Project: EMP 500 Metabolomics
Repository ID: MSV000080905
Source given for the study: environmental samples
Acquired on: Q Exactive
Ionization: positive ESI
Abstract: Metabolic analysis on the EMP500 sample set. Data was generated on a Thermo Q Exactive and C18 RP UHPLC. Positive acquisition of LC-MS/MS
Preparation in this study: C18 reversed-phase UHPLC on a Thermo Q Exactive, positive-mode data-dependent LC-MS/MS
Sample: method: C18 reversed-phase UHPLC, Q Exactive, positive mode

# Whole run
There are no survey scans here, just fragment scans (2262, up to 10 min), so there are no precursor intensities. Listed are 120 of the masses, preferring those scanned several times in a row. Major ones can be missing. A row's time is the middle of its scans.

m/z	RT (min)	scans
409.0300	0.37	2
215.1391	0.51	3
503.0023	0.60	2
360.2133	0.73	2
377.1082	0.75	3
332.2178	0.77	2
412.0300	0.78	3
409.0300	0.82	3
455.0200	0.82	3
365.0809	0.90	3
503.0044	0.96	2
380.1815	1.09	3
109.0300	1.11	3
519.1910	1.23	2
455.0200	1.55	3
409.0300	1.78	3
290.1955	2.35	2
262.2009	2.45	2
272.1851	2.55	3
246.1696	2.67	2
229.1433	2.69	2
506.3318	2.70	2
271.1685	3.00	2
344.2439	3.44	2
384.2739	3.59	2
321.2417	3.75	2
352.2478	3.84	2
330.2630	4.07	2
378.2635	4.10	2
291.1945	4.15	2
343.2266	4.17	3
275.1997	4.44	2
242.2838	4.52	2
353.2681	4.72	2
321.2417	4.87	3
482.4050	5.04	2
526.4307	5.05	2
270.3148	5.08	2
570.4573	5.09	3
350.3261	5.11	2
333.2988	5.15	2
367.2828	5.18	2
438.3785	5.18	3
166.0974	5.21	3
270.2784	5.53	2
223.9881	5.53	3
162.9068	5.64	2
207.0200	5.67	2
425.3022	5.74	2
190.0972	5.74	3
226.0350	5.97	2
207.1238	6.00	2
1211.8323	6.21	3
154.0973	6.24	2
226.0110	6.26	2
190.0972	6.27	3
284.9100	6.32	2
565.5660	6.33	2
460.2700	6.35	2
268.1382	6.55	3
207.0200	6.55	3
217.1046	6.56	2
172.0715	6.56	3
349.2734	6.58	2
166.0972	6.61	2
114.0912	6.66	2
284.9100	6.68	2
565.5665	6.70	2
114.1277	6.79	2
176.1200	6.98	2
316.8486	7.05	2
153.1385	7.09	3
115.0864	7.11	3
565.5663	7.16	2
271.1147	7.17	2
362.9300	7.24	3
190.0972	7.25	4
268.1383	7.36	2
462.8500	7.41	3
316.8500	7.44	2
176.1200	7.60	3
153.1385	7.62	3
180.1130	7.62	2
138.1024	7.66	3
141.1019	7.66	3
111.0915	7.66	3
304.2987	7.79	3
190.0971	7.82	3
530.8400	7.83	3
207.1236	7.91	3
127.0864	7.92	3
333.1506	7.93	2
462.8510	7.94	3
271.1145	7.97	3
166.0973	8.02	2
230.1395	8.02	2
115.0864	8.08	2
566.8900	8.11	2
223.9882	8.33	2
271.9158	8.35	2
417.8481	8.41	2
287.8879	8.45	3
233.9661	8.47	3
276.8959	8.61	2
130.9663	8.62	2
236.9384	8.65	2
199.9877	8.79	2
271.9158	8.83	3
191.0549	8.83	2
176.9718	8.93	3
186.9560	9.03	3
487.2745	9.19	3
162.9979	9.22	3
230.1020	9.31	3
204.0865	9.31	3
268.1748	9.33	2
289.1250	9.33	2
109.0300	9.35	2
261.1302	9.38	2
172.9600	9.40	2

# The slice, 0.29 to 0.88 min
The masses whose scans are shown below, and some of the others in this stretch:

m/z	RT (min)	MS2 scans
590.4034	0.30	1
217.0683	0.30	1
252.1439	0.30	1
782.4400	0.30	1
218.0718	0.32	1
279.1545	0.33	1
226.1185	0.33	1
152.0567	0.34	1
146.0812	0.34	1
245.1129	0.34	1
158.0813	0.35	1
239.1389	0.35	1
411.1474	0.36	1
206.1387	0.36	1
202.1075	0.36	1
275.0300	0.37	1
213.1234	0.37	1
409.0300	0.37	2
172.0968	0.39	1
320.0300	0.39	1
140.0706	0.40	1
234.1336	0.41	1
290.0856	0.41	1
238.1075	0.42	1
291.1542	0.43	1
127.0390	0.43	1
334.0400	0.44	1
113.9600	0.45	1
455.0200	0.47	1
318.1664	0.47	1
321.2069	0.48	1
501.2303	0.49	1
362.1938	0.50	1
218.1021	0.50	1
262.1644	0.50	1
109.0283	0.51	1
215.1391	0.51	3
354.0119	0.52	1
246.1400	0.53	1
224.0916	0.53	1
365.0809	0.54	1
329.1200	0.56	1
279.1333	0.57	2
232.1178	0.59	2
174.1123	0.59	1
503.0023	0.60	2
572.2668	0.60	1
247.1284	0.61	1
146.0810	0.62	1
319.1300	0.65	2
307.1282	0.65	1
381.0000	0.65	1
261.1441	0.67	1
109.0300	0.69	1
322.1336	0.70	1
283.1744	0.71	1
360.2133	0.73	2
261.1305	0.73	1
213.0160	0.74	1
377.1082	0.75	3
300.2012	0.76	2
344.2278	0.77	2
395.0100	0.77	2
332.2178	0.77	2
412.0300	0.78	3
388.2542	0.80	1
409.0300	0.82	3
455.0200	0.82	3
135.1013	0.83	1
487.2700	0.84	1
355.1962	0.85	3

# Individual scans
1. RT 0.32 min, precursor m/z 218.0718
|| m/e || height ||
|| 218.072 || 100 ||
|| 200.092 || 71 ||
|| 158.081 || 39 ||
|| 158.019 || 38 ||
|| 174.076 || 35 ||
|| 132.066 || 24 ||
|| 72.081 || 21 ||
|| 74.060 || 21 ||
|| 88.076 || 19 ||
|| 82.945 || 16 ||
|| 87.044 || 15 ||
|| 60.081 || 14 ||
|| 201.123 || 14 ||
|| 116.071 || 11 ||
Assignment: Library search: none. No formula scored well. Low-mass fragments fit 158.081 C7H12NO3+.

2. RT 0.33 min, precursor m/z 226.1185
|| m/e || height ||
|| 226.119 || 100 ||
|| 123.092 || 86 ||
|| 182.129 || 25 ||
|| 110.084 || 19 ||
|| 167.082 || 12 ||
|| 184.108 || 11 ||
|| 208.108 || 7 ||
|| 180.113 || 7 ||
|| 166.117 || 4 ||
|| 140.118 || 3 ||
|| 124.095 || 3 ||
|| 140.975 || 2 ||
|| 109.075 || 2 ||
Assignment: Composition C10H16N3O3+; not identified further. Confidence 1.00. Class: Carboxylic acids and derivatives.
Peak assignments: 123.092 = C7H11N2+ | 167.082 = C8H11N2O2+ | 180.113 = C9H14N3O+ | 182.129 = C9H16N3O+ | 184.108 = C8H14N3O2+ | 208.108 = C10H14N3O2+ | 226.119 = C10H16N3O3+ precursor

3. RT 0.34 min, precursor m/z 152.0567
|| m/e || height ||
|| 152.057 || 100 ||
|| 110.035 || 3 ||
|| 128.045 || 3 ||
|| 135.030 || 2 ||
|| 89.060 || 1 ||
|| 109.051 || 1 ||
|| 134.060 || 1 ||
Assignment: Composition C5H6N5O+; not identified further. Confidence 1.00. Class: Imidazopyrimidines.
Peak assignments: 109.051 = C4H5N4+ | 110.035 = C4H4N3O+ | 135.030 = C5H3N4O+ | 152.057 = C5H6N5O+ precursor

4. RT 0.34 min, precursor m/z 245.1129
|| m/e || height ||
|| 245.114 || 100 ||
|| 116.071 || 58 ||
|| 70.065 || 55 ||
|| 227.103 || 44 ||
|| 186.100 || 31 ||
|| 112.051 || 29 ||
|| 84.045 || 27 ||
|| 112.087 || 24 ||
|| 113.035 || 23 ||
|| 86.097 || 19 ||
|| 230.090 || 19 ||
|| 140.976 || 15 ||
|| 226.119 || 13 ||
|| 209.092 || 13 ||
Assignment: C10H17N2O5+; most likely C10H16N2O5 as [M+H]+. No structure assigned. Confidence 0.98. Class: Carboxylic acids and derivatives.
Peak assignments: 70.065 = C4H8N+ | 84.045 = C4H6NO+ | 86.097 = C5H12N+ | 113.035 = C4H5N2O2+ | 116.071 = C5H10NO2+ | 209.092 = C10H13N2O3+ | 227.103 = C10H15N2O4+ | 230.090 = C9H14N2O5+• | 245.114 = C10H17N2O5+ precursor
Possible structures for C10H16N2O5 [M+H]+ (probability): Glu-Pro, NC(CCC(=O)O)C(=O)N1CCCC1C(=O)O 0.28 | gamma-Glutamylproline, NC(CCC(=O)N1CCCC1C(=O)O)C(=O)O 0.03 | not listed 0.69

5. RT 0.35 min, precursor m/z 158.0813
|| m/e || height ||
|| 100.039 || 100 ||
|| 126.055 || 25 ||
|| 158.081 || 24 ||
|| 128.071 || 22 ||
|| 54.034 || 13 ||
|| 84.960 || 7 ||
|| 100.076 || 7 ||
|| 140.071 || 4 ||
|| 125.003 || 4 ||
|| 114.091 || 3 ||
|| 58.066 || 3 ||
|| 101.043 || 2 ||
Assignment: Composition C7H12NO3+; not identified further. Confidence 0.99.
Peak assignments: 54.034 = C3H4N+ | 100.039 = C4H6NO2+ | 100.076 = C5H10NO+ | 126.055 = C6H8NO2+ | 128.071 = C6H10NO2+ | 140.071 = C7H10NO2+ | 158.081 = C7H12NO3+ precursor

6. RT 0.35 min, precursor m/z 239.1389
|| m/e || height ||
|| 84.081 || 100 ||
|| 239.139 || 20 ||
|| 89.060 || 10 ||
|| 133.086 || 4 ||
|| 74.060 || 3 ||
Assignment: Tentative composition C12H19N2O3+. Confidence 0.71.
Peak assignments: 84.081 = C5H10N+ | 239.139 = C12H19N2O3+ precursor

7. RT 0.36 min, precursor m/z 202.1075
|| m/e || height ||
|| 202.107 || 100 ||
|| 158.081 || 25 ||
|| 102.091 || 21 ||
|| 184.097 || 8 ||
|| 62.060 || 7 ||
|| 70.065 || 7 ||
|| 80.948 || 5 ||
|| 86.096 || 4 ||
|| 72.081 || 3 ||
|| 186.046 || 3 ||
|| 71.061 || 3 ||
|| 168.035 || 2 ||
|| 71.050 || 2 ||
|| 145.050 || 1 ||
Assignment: Tentative composition C9H16NO4+. Confidence 0.83.
Peak assignments: 62.060 = C2H8NO+ | 70.065 = C4H8N+ | 71.050 = C4H7O+ | 72.081 = C4H10N+ | 86.096 = C5H12N+ | 102.091 = C5H12NO+ | 145.050 = C6H9O4+ | 158.081 = C7H12NO3+ | 184.097 = C9H14NO3+ | 202.107 = C9H16NO4+ precursor

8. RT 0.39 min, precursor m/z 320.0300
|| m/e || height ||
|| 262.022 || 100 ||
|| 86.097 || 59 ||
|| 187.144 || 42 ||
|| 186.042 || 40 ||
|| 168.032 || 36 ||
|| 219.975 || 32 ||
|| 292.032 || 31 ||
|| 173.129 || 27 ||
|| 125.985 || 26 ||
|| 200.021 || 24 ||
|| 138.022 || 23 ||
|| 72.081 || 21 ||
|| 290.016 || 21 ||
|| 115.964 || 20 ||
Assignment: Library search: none. No formula scored well. Low-mass fragments fit 86.097 C5H12N+, 72.081 C4H10N+. Commonly read as 86.097 (leucine or isoleucine immonium), though other structures fit.

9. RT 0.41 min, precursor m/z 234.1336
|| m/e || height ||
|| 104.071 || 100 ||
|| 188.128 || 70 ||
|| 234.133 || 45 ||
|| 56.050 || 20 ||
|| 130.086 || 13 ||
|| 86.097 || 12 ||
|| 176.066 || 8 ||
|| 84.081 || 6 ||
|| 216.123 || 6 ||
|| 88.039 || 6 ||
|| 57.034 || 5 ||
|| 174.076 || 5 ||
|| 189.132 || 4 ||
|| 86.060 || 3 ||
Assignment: C10H20NO5+; most likely C10H19NO5 as [M+H]+. No structure assigned. Confidence 0.95. Class: Carboxylic acids and derivatives.
Peak assignments: 56.050 = C3H6N+ | 57.034 = C3H5O+ | 84.081 = C5H10N+ | 86.097 = C5H12N+ | 88.039 = C3H6NO2+ | 104.071 = C4H10NO2+ | 130.086 = C6H12NO2+ | 174.076 = C7H12NO4+ | 188.128 = C9H18NO3+ | 216.123 = C10H18NO4+ | 234.133 = C10H20NO5+ precursor
Possible structures for C10H19NO5 [M+H]+ (probability): CC(C)CC(NC(C(=O)O)C(C)O)C(=O)O 0.48 | not listed 0.52

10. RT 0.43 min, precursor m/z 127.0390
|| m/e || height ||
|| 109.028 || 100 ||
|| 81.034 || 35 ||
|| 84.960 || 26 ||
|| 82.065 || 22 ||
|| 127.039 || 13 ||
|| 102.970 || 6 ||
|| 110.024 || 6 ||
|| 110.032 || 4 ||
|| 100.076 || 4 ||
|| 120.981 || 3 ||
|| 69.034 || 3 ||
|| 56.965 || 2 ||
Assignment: Composition C6H7O3+; not identified further. Confidence 1.00.
Peak assignments: 81.034 = C5H5O+ | 109.028 = C6H5O2+ | 127.039 = C6H7O3+ precursor

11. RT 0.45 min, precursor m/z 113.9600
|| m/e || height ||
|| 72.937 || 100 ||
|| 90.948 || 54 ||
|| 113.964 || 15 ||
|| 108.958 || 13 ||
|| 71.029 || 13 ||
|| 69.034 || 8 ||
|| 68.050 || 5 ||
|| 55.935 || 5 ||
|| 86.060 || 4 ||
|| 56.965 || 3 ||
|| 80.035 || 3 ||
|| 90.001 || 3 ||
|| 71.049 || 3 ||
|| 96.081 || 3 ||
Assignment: Reads as inorganic or metal-containing ion. Confidence 0.80.

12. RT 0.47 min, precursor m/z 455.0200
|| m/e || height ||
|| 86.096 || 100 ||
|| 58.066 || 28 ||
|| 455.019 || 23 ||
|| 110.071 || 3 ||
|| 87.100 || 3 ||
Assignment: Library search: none. No formula scored well. Low-mass fragments fit 86.096 C5H12N+, 58.066 C3H8N+. Commonly read as 86.096 (leucine or isoleucine immonium), though other structures fit.

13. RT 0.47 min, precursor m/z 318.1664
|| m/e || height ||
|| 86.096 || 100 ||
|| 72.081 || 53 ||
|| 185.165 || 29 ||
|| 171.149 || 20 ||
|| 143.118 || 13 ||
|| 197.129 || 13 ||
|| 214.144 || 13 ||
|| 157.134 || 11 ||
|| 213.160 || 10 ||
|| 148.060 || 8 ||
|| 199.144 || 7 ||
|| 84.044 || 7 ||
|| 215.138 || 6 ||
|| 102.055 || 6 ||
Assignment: C13H24N3O6+; most likely C13H23N3O6 as [M+H]+. No structure assigned. Confidence 0.98.
Peak assignments: 72.081 = C4H10N+ | 84.044 = C4H6NO+ | 86.096 = C5H12N+ | 102.055 = C4H8NO2+ | 143.118 = C7H15N2O+ | 148.060 = C5H10NO4+ | 157.134 = C8H17N2O+ | 171.149 = C9H19N2O+ | 185.165 = C10H21N2O+ | 197.129 = C10H17N2O2+ | 199.144 = C10H19N2O2+ | 213.160 = C11H21N2O2+ | 214.144 = C11H20NO3+ | 215.138 = C10H19N2O3+
Possible structures for C13H23N3O6 [M+H]+ (probability): Ala-Val-Glu, CC(N)C(=O)NC(C(=O)NC(CCC(=O)O)C(=O)O)C(C)C 0.09 | Val-Ala-Glu, CC(NC(=O)C(N)C(C)C)C(=O)NC(CCC(=O)O)C(=O)O 0.07 | Gly-Ile-Glu, CCC(C)C(NC(=O)CN)C(=O)NC(CCC(=O)O)C(=O)O 0.03 | not listed 0.81

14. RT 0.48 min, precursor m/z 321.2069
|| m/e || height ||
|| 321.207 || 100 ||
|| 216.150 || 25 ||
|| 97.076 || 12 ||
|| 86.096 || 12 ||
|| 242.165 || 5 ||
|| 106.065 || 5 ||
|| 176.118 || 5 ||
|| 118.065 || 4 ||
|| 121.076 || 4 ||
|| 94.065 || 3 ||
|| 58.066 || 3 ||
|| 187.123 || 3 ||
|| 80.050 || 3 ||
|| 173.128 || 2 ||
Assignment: Tentative composition C20H25N4+. Confidence 0.59.
Peak assignments: 58.066 = C3H8N+ | 80.050 = C5H6N+ | 86.096 = C5H12N+ | 94.065 = C6H8N+ | 97.076 = C5H9N2+ | 106.065 = C7H8N+ | 118.065 = C8H8N+ | 121.076 = C7H9N2+ | 176.118 = C10H14N3+ | 187.123 = C12H15N2+ | 216.150 = C13H18N3+ | 242.165 = C15H20N3+ | 321.207 = C20H25N4+ precursor

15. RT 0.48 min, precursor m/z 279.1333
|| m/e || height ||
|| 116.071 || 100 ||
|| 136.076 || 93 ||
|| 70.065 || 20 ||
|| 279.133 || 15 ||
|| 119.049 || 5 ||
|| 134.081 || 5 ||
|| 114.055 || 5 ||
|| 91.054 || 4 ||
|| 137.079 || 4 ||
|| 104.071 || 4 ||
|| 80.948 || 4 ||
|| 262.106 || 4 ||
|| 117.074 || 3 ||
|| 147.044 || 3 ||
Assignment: C14H18N2O4, seen as [M+H]+. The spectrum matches tyrosyl-proline, C(c1ccc(O)cc1)C(N)C(=O)N1CCCC1C(=O)O (MSI level 2). (Organic acids and derivatives > Carboxylic acids and derivatives).
Peak assignments: 70.065 = C4H8N+ pyrrolinium (proline/pyrrolidine immonium) | 91.054 = C7H7+ benzyl/tropylium | 114.055 = C5H8NO2+ | 116.071 = C5H10NO2+ | 119.049 = C8H7O+ | 136.076 = C8H10NO+ tyrosine immonium | 147.044 = C9H7O2+ | 262.106 = C14H16NO4+ | 279.133 = C14H19N2O4+ precursor

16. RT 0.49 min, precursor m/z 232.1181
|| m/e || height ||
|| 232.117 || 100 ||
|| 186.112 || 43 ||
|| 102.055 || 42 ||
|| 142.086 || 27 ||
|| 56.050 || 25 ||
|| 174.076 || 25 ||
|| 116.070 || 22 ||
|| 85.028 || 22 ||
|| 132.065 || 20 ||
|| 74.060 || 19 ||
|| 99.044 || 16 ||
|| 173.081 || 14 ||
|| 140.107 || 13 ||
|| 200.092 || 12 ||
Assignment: C10H18NO5+; most likely C10H17NO5 as [M+H]+. No structure assigned. Confidence 0.92. Class: Carboxylic acids and derivatives.
Peak assignments: 56.050 = C3H6N+ | 74.060 = C3H8NO+ | 85.028 = C4H5O2+ | 99.044 = C5H7O2+ | 102.055 = C4H8NO2+ | 116.070 = C5H10NO2+ | 132.065 = C5H10NO3+ | 140.107 = C8H14NO+ | 142.086 = C7H12NO2+ | 173.081 = C8H13O4+ | 174.076 = C7H12NO4+ | 186.112 = C9H16NO3+ | 200.092 = C9H14NO4+ | 232.117 = C10H18NO5+ precursor

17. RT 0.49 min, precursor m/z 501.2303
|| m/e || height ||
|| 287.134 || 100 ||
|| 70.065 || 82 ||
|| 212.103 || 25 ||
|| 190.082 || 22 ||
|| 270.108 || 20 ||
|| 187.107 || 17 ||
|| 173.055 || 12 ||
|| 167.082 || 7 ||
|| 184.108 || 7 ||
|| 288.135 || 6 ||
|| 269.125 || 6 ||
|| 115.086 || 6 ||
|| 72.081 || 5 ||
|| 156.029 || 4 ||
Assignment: C20H33N6O9+; most likely C20H32N6O9 as [M+H]+. No structure assigned. Confidence 0.75.
Peak assignments: 70.065 = C4H8N+ | 72.081 = C4H10N+ | 115.086 = C5H11N2O+ | 167.082 = C8H11N2O2+ | 173.055 = C6H9N2O4+ | 184.108 = C8H14N3O2+ | 187.107 = C8H15N2O3+ | 190.082 = C6H12N3O4+ | 212.103 = C9H14N3O3+ | 269.125 = C11H17N4O4+ | 270.108 = C11H16N3O5+
Possible structures for C20H32N6O9 [M+H]+ (probability): CC(C)C(NC(=O)C(N)CC(=O)O)C(=O)N1CCCC1C(=O)NC(CC(N)=O)C(=O)NCC(=O)O (in silico) 0.11 | CC(C)C(NC(=O)C(N)CC(=O)O)C(=O)NC(CC(N)=O)C(=O)N1CCCC1C(=O)NCC(=O)O (in silico) 0.03 | not listed 0.86

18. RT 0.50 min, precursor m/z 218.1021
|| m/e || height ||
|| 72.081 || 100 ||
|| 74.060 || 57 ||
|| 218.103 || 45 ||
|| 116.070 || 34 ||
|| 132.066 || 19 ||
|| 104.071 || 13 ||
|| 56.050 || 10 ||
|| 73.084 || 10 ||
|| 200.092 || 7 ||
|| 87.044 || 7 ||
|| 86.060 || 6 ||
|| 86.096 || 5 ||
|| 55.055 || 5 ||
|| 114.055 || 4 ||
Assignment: C9H16NO5+; most likely C9H15NO5 as [M+H]+. No structure assigned. Confidence 0.98. Class: Carboxylic acids and derivatives.
Peak assignments: 55.055 = C4H7+ | 56.050 = C3H6N+ | 72.081 = C4H10N+ | 74.060 = C3H8NO+ | 86.060 = C4H8NO+ | 86.096 = C5H12N+ | 87.044 = C4H7O2+ | 104.071 = C4H10NO2+ | 114.055 = C5H8NO2+ | 116.070 = C5H10NO2+ | 132.066 = C5H10NO3+ | 200.092 = C9H14NO4+ | 218.103 = C9H16NO5+ precursor

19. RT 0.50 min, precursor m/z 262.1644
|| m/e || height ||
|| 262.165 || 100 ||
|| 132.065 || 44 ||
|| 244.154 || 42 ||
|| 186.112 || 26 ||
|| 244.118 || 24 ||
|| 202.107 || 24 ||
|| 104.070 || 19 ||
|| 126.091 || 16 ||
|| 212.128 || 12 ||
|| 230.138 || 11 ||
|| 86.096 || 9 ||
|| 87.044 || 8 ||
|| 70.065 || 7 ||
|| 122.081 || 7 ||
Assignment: C12H24NO5+; most likely C12H23NO5 as [M+H]+. No structure assigned. Confidence 0.85.
Peak assignments: 70.065 = C4H8N+ | 86.096 = C5H12N+ | 87.044 = C4H7O2+ | 104.070 = C4H10NO2+ | 122.081 = C4H12NO3+ | 126.091 = C7H12NO+ | 132.065 = C5H10NO3+ | 186.112 = C9H16NO3+ | 202.107 = C9H16NO4+ | 212.128 = C11H18NO3+ | 230.138 = C11H20NO4+ | 244.154 = C12H22NO4+ | 262.165 = C12H24NO5+ precursor

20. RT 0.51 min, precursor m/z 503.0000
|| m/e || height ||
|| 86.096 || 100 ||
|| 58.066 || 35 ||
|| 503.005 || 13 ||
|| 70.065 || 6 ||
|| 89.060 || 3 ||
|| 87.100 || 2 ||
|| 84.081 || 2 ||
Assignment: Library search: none. No formula scored well. Low-mass fragments fit 86.096 C5H12N+, 70.065 C4H8N+, 58.066 C3H8N+. Commonly read as 86.096 (leucine or isoleucine immonium), though other structures fit.

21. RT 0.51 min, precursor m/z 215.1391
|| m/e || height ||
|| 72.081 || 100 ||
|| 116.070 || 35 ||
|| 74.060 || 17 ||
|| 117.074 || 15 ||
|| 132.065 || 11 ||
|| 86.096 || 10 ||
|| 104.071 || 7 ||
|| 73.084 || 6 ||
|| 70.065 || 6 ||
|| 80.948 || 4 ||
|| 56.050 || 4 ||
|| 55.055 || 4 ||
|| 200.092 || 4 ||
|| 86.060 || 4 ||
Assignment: Formula C10H18N2O3, ion [M+H]+. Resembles Valylproline (CC(C)C(N)C(=O)N1CCCC1C(=O)O) but not peak for peak; possibly an isomer. Belongs to Organic acids and derivatives > Carboxylic acids and derivatives.
Peak assignments: 55.055 = C4H7+ | 70.065 = C4H8N+ | 72.081 = C4H10N+ | 74.060 = C3H8NO+ | 86.096 = C5H12N+ | 104.071 = C4H10NO2+ | 116.070 = C5H10NO2+

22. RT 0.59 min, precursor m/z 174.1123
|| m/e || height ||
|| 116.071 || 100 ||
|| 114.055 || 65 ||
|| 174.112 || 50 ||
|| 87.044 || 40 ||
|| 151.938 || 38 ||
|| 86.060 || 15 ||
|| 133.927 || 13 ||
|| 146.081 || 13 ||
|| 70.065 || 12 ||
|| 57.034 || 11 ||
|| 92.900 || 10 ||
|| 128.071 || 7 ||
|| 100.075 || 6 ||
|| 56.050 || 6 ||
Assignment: C8H16NO3+; most likely C8H15NO3 as [M+H]+. No structure assigned. Confidence 0.84.
Peak assignments: 56.050 = C3H6N+ | 57.034 = C3H5O+ | 70.065 = C4H8N+ | 86.060 = C4H8NO+ | 87.044 = C4H7O2+ | 100.075 = C5H10NO+ | 114.055 = C5H8NO2+ | 116.071 = C5H10NO2+ | 128.071 = C6H10NO2+ | 146.081 = C6H12NO3+ | 174.112 = C8H16NO3+ precursor
Possible structures for C8H15NO3 [M+H]+ (probability): CC(=O)CC(C)NC(C)C(=O)O 0.22 | 1-(1-hydroxypropyl)pyrrolidine-2-carboxylic acid, CCC(O)N1CCCC1C(=O)O 0.12 | not listed 0.66

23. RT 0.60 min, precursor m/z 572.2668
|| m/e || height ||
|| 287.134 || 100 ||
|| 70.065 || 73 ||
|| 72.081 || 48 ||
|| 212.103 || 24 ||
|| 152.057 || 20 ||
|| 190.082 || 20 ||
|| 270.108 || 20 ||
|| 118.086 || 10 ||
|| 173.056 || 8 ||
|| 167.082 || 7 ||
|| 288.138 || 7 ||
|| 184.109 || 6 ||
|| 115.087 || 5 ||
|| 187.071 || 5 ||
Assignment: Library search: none. No formula scored well. Low-mass fragments fit 173.056 C6H9N2O4+, 118.086 C5H12NO2+, 115.087 C5H11N2O+, 72.081 C4H10N+, 70.065 C4H8N+. Commonly read as 70.065 (proline immonium), though other structures fit.

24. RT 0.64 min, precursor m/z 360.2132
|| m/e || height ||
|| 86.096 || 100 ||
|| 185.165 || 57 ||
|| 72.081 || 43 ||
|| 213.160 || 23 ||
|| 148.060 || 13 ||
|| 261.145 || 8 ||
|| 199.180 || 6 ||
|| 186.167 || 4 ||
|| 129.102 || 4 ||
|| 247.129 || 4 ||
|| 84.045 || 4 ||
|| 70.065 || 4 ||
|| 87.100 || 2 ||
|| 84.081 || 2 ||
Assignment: C16H30N3O6+; most likely C16H29N3O6 as [M+H]+. No structure assigned. Confidence 0.98. Class: Polypeptides.
Peak assignments: 72.081 = C4H10N+ | 86.096 = C5H12N+ | 129.102 = C6H13N2O+ | 148.060 = C5H10NO4+ | 185.165 = C10H21N2O+ | 199.180 = C11H23N2O+ | 213.160 = C11H21N2O2+ | 261.145 = C11H21N2O5+
Possible structures for C16H29N3O6 [M+H]+ (probability): Ile-Val-Glu, CCC(C)C(N)C(=O)NC(C(=O)NC(CCC(=O)O)C(=O)O)C(C)C 0.48 | Leu-Val-Glu, CC(C)CC(N)C(=O)NC(C(=O)NC(CCC(=O)O)C(=O)O)C(C)C 0.06 | Val-Ile-Glu, CCC(C)C(NC(=O)C(N)C(C)C)C(=O)NC(CCC(=O)O)C(=O)O 0.04 | not listed 0.42

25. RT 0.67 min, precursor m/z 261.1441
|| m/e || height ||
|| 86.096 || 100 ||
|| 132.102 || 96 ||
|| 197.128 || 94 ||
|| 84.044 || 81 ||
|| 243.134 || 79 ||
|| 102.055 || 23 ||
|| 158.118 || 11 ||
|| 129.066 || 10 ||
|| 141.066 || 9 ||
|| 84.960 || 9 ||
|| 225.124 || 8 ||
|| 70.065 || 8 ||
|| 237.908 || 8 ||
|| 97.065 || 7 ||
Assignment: C11H21N2O5+; most likely C11H20N2O5 as [M+H]+. No structure assigned. Confidence 0.96. Class: Carboxylic acids and derivatives.
Peak assignments: 70.065 = C4H8N+ | 84.044 = C4H6NO+ | 86.096 = C5H12N+ | 97.065 = C6H9O+ | 102.055 = C4H8NO2+ | 129.066 = C5H9N2O2+ | 132.102 = C6H14NO2+ | 141.066 = C6H9N2O2+ | 158.118 = C8H16NO2+ | 197.128 = C10H17N2O2+ | 225.124 = C11H17N2O3+ | 243.134 = C11H19N2O4+
Possible structures for C11H20N2O5 [M+H]+ (probability): glutamylisoleucine, CCC(C)C(NC(=O)C(N)CCC(=O)O)C(=O)O 0.43 | Glu-Leu, CC(C)CC(NC(=O)C(N)CCC(=O)O)C(=O)O 0.03 | gamma-Glu-Ile, CCC(C)C(NC(=O)CCC(N)C(=O)O)C(=O)O 0.03 | not listed 0.51

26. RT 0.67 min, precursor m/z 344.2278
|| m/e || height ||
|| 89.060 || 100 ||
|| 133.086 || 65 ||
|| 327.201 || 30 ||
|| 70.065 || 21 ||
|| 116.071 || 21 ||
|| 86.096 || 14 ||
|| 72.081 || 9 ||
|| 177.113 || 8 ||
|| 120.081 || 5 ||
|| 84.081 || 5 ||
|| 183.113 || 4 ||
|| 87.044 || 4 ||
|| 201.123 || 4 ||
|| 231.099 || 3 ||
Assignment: Composition C14H34NO8+; not identified further. Confidence 1.00. Class: Organooxygen compounds.
Peak assignments: 89.060 = C4H9O2+ | 133.086 = C6H13O3+ | 177.113 = C8H17O4+ | 327.201 = C14H31O8+

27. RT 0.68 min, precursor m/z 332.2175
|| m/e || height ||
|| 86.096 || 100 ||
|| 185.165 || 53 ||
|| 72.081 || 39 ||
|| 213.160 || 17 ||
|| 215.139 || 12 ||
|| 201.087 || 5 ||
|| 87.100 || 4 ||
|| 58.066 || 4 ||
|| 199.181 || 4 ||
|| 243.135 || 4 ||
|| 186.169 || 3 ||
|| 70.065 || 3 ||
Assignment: C15H30N3O5+; most likely C15H29N3O5 as [M+H]+. No structure assigned. Confidence 0.99.
Peak assignments: 72.081 = C4H10N+ | 86.096 = C5H12N+ | 185.165 = C10H21N2O+ | 201.087 = C8H13N2O4+ | 213.160 = C11H21N2O2+ | 215.139 = C10H19N2O3+
Possible structures for C15H29N3O5 [M+H]+ (probability): Leu-Val-Thr, CC(C)CC(N)C(=O)NC(C(=O)NC(C(=O)O)C(C)O)C(C)C 0.09 | Ile-Val-Thr, CCC(C)C(N)C(=O)NC(C(=O)NC(C(=O)O)C(C)O)C(C)C 0.03 | not listed 0.88

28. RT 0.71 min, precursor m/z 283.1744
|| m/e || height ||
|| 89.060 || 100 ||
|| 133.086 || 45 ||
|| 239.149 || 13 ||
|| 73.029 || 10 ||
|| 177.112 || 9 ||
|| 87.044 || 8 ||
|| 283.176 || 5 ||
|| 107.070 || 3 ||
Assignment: C12H26O7, seen as [M+H]+. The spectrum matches Hexaethylene glycol, OCCOCCOCCOCCOCCOCCO (MSI level 2). Stereochemistry is not determined. Belongs to Organooxygen compounds.
Peak assignments: 87.044 = C4H7O2+ | 89.060 = C4H9O2+ | 133.086 = C6H13O3+ | 177.112 = C8H17O4+ | 239.149 = C10H23O6+ | 283.176 = C12H27O7+ precursor

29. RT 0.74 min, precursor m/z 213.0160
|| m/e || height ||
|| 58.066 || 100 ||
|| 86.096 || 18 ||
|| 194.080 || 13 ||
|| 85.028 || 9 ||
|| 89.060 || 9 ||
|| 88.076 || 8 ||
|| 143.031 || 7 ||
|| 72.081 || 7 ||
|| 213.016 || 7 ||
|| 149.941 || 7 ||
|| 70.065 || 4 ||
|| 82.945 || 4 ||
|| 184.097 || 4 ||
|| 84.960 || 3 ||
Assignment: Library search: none. No formula scored well. Low-mass fragments fit 89.060 C4H9O2+, 85.028 C4H5O2+.

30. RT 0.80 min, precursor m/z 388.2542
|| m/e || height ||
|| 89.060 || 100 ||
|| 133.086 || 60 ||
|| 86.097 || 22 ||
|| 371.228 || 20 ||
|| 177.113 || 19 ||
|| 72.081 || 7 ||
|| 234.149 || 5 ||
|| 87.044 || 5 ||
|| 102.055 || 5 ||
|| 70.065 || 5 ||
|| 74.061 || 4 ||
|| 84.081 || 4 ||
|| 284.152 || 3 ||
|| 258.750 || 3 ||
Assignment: Composition C16H38NO9+; not identified further. Confidence 0.99. Class: Organooxygen compounds.
Peak assignments: 87.044 = C4H7O2+ | 89.060 = C4H9O2+ | 133.086 = C6H13O3+ | 177.113 = C8H17O4+ | 371.228 = C16H35O9+

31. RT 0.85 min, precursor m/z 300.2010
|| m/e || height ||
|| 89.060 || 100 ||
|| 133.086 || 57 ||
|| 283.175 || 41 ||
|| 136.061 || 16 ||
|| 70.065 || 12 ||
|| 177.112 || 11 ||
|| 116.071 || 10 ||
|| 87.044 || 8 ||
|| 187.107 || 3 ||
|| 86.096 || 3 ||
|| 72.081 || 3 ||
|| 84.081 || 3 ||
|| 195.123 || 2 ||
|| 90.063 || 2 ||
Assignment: [M+NH4]+ of C12H26O7: Hexaethylene glycol, OCCOCCOCCOCCOCCOCCO. Confidence 0.92. Class: Organooxygen compounds.
Peak assignments: 87.044 = C4H7O2+ | 89.060 = C4H9O2+ | 133.086 = C6H13O3+ | 283.175 = C12H27O7+
Possible structures for C12H26O7 [M+NH4]+ (probability): Hexaethylene glycol, OCCOCCOCCOCCOCCOCCO 0.92 | not listed 0.08

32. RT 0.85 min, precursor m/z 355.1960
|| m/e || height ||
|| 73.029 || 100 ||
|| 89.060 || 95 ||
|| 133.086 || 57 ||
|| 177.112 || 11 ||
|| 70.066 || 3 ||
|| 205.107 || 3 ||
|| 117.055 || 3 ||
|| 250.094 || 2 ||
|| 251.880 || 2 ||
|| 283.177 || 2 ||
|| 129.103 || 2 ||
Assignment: C15H31O9+; most likely C15H30O9 as [M+H]+. No structure assigned. Confidence 0.98. Class: Carboxylic acids and derivatives.
Peak assignments: 73.029 = C3H5O2+ | 89.060 = C4H9O2+ | 133.086 = C6H13O3+ | 177.112 = C8H17O4+
Possible structures for C15H30O9 [M+H]+ (probability): O=COCCOCCOCCOCCOCCOCCOCCO (in silico) 0.22 | not listed 0.78

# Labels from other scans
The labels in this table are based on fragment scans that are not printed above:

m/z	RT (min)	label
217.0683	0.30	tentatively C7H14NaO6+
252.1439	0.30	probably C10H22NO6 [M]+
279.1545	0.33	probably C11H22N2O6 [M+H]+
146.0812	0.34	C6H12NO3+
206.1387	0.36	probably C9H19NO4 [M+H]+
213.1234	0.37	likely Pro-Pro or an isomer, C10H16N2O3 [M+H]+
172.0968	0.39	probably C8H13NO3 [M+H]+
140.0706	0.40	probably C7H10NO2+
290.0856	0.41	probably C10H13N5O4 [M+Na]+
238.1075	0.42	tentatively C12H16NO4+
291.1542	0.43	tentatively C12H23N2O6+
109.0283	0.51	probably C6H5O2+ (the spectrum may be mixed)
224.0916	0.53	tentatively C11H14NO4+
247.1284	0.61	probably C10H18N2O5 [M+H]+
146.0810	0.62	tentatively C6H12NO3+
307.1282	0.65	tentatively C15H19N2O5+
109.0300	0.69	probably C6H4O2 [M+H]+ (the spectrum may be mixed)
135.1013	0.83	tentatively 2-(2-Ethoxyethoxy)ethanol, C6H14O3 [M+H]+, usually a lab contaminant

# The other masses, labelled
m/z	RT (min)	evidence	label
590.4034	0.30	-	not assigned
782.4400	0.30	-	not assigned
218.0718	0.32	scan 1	not assigned
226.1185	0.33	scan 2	C10H16N3O3+
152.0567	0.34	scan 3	C5H6N5O+
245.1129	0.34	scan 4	probably C10H16N2O5 [M+H]+
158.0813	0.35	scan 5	C7H12NO3+
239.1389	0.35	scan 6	tentatively C12H19N2O3+
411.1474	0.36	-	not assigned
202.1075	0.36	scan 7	tentatively C9H16NO4+
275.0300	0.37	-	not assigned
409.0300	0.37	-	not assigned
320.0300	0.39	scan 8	not assigned
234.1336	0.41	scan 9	probably C10H19NO5 [M+H]+
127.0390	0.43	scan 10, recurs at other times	C6H7O3+ (perhaps background, or a peak's tail)
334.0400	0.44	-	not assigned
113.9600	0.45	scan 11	probably an inorganic or metal-containing ion
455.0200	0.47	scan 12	not assigned
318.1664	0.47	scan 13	probably C13H23N3O6 [M+H]+
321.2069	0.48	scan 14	tentatively C20H25N4+
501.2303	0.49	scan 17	probably C20H32N6O9 [M+H]+
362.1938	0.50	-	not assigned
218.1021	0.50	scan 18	probably C9H15NO5 [M+H]+
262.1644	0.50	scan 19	probably C12H23NO5 [M+H]+
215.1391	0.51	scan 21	tentatively Valylproline or an isomer, C10H18N2O3 [M+H]+
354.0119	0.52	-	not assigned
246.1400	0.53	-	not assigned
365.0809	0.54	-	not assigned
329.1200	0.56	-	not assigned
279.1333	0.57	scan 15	putatively tyrosyl-proline, C14H18N2O4 [M+H]+
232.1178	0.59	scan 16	probably C10H17NO5 [M+H]+
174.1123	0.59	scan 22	probably C8H15NO3 [M+H]+
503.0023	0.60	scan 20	not assigned
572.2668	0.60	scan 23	not assigned
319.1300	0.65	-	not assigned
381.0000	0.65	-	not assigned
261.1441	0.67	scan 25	probably C11H20N2O5 [M+H]+
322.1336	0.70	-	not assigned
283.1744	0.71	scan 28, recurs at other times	putatively Hexaethylene glycol, C12H26O7 [M+H]+, usually a lab contaminant (perhaps background, or a peak's tail)
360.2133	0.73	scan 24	probably C16H29N3O6 [M+H]+
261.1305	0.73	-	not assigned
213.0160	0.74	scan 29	not assigned
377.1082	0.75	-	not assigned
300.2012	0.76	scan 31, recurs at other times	Hexaethylene glycol, C12H26O7 [M+NH4]+, usually a lab contaminant (perhaps background, or a peak's tail)
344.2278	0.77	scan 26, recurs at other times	C14H34NO8+ (perhaps background, or a peak's tail)
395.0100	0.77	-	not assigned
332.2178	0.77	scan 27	probably C15H29N3O5 [M+H]+
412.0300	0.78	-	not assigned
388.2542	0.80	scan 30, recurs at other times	C16H38NO9+ (perhaps background, or a peak's tail)
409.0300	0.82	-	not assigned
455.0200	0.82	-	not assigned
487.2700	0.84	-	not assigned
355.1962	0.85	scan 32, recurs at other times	probably C15H30O9 [M+H]+ (perhaps background, or a peak's tail)